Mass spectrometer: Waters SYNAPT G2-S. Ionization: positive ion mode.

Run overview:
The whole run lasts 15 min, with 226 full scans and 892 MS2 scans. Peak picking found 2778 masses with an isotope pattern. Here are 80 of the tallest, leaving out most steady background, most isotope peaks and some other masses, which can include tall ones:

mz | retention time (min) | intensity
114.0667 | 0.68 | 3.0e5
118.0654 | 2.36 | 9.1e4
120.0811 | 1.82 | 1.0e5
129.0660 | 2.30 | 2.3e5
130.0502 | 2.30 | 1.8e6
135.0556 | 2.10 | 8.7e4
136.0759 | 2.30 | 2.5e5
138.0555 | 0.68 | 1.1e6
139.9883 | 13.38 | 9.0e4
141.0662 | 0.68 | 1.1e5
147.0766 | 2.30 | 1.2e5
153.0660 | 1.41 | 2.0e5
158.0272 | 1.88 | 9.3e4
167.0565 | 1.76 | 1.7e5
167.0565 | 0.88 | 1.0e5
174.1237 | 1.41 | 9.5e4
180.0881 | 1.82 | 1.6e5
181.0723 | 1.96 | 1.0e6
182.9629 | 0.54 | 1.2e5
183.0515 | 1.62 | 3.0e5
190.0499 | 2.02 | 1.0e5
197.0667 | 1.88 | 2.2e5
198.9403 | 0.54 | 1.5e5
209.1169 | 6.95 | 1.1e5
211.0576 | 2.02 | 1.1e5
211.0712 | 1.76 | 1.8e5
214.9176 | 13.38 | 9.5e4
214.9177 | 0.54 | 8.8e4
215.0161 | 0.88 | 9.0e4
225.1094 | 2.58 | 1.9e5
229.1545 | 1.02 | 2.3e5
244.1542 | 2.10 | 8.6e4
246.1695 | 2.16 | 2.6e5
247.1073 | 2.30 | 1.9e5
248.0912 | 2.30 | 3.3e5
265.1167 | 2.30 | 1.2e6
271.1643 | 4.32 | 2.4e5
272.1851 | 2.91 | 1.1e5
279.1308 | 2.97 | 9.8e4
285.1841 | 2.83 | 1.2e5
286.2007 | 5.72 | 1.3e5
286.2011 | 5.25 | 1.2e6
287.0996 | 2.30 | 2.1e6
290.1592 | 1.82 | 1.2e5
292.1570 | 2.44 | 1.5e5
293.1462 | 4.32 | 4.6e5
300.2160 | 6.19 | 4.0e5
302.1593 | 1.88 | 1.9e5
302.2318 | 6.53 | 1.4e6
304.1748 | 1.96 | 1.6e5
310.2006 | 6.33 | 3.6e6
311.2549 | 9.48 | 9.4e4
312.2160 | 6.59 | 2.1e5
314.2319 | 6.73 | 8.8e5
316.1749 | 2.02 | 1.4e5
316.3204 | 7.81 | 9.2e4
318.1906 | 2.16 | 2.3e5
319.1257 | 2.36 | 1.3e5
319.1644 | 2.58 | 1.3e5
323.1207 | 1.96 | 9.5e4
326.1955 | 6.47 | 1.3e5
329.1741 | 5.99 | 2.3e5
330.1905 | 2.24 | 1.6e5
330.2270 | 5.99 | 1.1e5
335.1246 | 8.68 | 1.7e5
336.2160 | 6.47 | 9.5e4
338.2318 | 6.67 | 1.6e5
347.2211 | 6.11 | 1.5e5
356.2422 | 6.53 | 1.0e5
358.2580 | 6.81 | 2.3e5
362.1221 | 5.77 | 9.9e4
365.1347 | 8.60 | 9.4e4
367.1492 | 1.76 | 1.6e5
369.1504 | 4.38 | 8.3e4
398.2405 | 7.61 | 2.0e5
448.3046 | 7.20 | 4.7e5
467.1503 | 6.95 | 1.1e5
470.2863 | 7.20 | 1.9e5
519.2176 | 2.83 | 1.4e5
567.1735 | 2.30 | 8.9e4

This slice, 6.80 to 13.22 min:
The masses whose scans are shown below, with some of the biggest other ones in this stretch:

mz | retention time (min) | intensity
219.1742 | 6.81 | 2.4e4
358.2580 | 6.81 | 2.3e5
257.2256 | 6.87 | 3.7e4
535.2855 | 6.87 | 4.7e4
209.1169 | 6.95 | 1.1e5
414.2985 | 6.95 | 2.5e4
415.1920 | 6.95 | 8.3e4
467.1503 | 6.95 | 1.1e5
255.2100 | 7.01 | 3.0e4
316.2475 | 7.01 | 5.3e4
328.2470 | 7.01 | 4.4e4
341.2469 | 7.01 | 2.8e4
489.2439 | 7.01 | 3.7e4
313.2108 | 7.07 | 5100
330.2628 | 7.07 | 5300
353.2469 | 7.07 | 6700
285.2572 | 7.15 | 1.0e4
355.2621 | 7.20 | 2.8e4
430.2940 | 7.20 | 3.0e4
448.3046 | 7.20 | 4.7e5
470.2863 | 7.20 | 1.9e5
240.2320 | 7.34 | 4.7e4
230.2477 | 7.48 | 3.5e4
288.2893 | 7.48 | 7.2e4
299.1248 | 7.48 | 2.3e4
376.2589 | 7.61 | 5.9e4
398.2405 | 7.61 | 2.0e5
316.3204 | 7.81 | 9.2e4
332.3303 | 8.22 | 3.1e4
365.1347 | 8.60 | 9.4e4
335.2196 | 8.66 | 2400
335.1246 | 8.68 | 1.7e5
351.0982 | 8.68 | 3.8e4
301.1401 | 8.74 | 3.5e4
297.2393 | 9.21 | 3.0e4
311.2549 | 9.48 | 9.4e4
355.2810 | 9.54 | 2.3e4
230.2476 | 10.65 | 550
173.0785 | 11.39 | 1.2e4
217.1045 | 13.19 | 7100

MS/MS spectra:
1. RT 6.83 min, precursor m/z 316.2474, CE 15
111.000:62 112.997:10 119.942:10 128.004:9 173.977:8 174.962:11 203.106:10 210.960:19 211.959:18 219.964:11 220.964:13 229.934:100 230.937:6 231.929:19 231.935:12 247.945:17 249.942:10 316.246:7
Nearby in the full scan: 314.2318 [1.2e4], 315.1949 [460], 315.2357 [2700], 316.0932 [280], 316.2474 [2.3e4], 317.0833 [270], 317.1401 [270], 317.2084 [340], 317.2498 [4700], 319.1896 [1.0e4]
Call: Tentative composition C17H34NO4+. Some main peaks are unassigned, so the spectrum may be mixed.

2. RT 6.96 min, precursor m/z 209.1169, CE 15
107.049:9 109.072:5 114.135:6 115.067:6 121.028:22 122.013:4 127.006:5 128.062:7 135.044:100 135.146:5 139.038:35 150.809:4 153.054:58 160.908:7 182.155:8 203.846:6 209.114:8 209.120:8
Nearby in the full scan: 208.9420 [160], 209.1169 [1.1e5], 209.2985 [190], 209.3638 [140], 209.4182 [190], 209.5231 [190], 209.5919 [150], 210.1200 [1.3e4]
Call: Ion C12H17O3+, likely [M+H]+ of C12H16O3; structure open.
Peak assignments:
107.049 C7H7O+
121.028 C7H5O2+
135.044 C8H7O2+
139.038 C7H7O3+
153.054 C8H9O3+
209.120 C12H17O3+ precursor

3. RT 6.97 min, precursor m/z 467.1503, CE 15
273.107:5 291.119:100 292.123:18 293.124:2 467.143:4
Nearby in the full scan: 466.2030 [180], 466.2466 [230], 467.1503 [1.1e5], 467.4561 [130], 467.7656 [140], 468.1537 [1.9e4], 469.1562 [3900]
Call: Tentative composition C20H28NaO11+.
Peak assignments:
291.119 C14H20NaO5+

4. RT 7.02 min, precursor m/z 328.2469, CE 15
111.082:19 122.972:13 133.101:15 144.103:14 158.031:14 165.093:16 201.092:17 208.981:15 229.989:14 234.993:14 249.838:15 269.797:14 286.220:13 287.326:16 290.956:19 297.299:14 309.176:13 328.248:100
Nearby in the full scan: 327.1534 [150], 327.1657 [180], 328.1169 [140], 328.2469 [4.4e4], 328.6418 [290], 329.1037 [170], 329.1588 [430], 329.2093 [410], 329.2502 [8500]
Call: Tentative composition C18H34NO4+. This scan alone may not settle the call. Some main peaks are unassigned, so the spectrum may be mixed.

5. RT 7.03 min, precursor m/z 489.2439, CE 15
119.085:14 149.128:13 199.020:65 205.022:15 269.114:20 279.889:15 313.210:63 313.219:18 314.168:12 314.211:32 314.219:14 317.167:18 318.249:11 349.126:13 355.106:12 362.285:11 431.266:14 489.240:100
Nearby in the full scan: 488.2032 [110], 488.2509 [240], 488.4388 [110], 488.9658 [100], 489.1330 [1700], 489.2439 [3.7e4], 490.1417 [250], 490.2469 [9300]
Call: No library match. Formula: undetermined. Neutral losses: C6H8O6 to 313.210.

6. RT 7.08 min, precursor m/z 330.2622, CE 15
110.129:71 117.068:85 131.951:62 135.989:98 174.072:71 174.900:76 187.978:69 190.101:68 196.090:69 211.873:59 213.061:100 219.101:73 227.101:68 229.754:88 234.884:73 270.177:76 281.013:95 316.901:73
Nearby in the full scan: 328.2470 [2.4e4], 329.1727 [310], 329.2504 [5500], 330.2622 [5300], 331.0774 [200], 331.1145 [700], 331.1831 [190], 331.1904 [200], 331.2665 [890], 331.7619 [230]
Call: Tentative composition C18H36NO4+. This scan alone may not settle the call. Some main peaks are unassigned, so the spectrum may be mixed.

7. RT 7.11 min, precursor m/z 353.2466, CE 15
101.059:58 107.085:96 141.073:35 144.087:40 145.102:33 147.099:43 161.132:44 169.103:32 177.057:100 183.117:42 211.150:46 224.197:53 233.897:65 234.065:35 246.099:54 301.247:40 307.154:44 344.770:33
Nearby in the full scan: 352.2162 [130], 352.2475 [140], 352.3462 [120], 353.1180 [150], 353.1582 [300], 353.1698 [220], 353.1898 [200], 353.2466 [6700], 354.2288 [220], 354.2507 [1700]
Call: The ion is C24H33O2+. This scan alone may not settle the call. Some main peaks are unassigned, so the spectrum may be mixed.

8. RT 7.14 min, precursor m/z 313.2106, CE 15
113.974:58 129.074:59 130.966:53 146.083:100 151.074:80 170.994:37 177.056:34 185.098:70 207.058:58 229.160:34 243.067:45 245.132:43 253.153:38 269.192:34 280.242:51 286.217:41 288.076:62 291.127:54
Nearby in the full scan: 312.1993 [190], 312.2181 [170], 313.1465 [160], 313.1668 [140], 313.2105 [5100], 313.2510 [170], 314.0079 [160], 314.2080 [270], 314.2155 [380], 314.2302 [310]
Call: Tentative composition C19H30NaO2+. May be an in-source fragment. Some main peaks are unassigned, so the spectrum may be mixed.

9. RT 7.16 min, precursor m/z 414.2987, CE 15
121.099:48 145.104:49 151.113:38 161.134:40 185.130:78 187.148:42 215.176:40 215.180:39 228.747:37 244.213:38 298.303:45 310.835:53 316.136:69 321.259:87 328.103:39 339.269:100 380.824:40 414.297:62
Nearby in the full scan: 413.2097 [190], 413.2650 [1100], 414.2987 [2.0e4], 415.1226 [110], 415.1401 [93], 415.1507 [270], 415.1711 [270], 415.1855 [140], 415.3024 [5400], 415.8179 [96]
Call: The ion is C26H40NO3+. This scan alone may not settle the call. Some main peaks are unassigned, so the spectrum may be mixed.

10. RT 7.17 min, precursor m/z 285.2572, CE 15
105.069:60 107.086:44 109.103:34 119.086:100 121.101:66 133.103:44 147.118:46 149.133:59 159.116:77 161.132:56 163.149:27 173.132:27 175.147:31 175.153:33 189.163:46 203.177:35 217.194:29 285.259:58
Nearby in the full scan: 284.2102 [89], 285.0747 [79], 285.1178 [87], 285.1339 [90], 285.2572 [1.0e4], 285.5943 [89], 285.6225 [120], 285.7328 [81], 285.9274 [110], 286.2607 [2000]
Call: Tentative composition C21H33+.
Peak assignments:
105.069 C8H9+
107.086 C8H11+
119.086 C9H11+
121.101 C9H13+
133.103 C10H13+
147.118 C11H15+
149.133 C11H17+
159.116 C12H15+
161.132 C12H17+
163.149 C12H19+
173.132 C13H17+
175.147 C13H19+
189.163 C14H21+
217.194 C16H25+
285.259 C21H33+ precursor

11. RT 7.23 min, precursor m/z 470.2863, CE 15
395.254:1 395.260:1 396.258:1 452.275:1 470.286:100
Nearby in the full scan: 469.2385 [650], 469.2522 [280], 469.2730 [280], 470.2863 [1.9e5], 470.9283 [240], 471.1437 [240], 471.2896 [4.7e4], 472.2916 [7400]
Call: Ion C26H41NNaO5+, likely [M+Na]+ of C26H41NO5; structure open. Class: Steroids and steroid derivatives. This scan alone may not settle the call.
Peak assignments:
395.254 C24H36NaO3+
395.260 C26H35O3+
452.275 C26H39NNaO4+
470.286 C26H41NNaO5+ precursor
Possible structures for C26H41NO5 [M+Na]+ (probability):
CC(CCC(=O)NCC(=O)O)C1CCC2C3CCC4CC(=O)CCC4(C)C3CC(O)C12C (in silico): 10%
7-oxo-glycolithocholate, CC(CCC(=O)NCC(=O)O)C1CCC2C3C(=O)CC4CC(O)CCC4(C)C3CCC12C: 3%
something else: 87%

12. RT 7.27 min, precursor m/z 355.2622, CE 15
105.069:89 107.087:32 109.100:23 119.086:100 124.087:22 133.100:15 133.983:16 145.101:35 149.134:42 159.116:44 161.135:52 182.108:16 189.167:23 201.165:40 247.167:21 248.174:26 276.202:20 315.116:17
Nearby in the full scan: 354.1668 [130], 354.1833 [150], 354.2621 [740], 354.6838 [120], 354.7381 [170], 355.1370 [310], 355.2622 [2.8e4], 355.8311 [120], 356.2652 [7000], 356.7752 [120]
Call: Tentative composition C24H35O2+.
Peak assignments:
105.069 C8H9+
107.087 C8H11+
119.086 C9H11+
133.100 C10H13+
145.101 C11H13+
149.134 C11H17+
159.116 C12H15+
201.165 C15H21+

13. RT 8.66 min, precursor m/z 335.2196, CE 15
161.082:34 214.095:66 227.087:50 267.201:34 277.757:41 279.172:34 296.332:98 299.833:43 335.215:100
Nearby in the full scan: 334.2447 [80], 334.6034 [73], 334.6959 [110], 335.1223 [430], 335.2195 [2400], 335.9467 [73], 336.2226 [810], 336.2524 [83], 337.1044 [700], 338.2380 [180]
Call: Tentative composition C18H32NaO4+.

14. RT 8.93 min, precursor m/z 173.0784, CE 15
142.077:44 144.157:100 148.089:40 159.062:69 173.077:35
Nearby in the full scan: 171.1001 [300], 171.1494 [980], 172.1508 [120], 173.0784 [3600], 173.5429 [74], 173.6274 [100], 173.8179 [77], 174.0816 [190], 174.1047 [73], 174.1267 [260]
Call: Tentative composition C6H14NaO4+. Some main peaks are unassigned, so the spectrum may be mixed.

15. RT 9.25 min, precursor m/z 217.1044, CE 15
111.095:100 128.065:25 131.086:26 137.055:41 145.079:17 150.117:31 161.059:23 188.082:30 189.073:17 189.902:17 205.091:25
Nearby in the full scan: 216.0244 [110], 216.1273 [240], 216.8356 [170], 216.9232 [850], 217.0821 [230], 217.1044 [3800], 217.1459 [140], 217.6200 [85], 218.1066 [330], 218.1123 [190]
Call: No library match. Formula: undetermined. Neutral losses: C2H4 to 189.073. By mass alone: 131.086 C10H11+.

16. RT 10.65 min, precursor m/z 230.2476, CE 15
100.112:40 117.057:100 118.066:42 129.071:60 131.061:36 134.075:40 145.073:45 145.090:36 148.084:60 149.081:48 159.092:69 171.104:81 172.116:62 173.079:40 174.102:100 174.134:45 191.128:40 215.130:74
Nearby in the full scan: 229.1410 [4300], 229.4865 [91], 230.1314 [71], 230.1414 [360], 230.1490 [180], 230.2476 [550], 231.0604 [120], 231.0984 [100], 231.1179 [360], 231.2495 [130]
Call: Tentative composition C14H32NO+. Some main peaks are unassigned, so the spectrum may be mixed. The spectrum may be mixed.

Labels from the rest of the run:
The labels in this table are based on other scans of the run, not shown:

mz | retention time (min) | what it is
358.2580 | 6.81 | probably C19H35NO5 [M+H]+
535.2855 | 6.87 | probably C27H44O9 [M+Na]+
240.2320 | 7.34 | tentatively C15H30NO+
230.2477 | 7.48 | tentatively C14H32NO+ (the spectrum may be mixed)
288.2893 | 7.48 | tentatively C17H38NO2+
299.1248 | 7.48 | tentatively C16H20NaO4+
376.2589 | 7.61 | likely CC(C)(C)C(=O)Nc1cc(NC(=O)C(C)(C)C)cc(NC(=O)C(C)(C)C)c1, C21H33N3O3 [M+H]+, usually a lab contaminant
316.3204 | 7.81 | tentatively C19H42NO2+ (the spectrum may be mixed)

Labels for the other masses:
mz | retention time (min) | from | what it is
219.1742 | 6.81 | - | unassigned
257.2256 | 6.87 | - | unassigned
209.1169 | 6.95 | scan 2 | probably C12H16O3 [M+H]+
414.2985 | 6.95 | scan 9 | probably C26H40NO3+ (the spectrum may be mixed)
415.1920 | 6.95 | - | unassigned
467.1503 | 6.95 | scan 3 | tentatively C20H28NaO11+
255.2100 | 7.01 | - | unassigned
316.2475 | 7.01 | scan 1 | tentatively C17H34NO4+ (the spectrum may be mixed)
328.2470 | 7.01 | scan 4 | tentatively C18H34NO4+ (the spectrum may be mixed)
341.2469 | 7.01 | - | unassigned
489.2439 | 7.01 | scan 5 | unassigned
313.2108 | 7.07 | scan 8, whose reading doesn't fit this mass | unassigned
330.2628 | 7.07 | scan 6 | tentatively C18H36NO4+ (the spectrum may be mixed)
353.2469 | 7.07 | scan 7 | probably C24H33O2+ (the spectrum may be mixed)
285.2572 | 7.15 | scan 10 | tentatively C21H33+
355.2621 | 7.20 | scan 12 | tentatively C24H35O2+
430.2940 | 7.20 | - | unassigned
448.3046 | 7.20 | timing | probably [M+H]+ of the molecule that gives 470.2863 (C26H41NO5)
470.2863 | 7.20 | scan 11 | probably C26H41NO5 [M+Na]+
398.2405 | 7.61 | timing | probably [M+Na]+ of the molecule that gives 376.2589 (C21H33N3O3), usually a lab contaminant
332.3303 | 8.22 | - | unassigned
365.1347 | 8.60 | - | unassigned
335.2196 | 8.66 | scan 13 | tentatively C18H32NaO4+
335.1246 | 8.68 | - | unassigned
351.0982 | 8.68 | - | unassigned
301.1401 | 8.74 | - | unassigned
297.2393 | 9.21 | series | probably a PEG-type polymer or detergent, in a series 44.026 Da apart in neutral mass
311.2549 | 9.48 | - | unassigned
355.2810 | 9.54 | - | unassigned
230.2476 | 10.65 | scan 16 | tentatively C14H32NO+ (the spectrum may be mixed)
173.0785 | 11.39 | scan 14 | tentatively C6H14NaO4+ (the spectrum may be mixed)
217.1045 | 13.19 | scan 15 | unassigned

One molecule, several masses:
- At 7.20 min, 2 masses probably come from one molecule, C26H41NO5: 470.2863 [M+Na]+ and 448.3046 [M+H]+.
- At 7.61 min, 2 masses probably come from one molecule, likely CC(C)(C)C(=O)Nc1cc(NC(=O)C(C)(C)C)cc(NC(=O)C(C)(C)C)c1 (C21H33N3O3), usually a lab contaminant: 376.2589 [M+H]+ and 398.2405 [M+Na]+.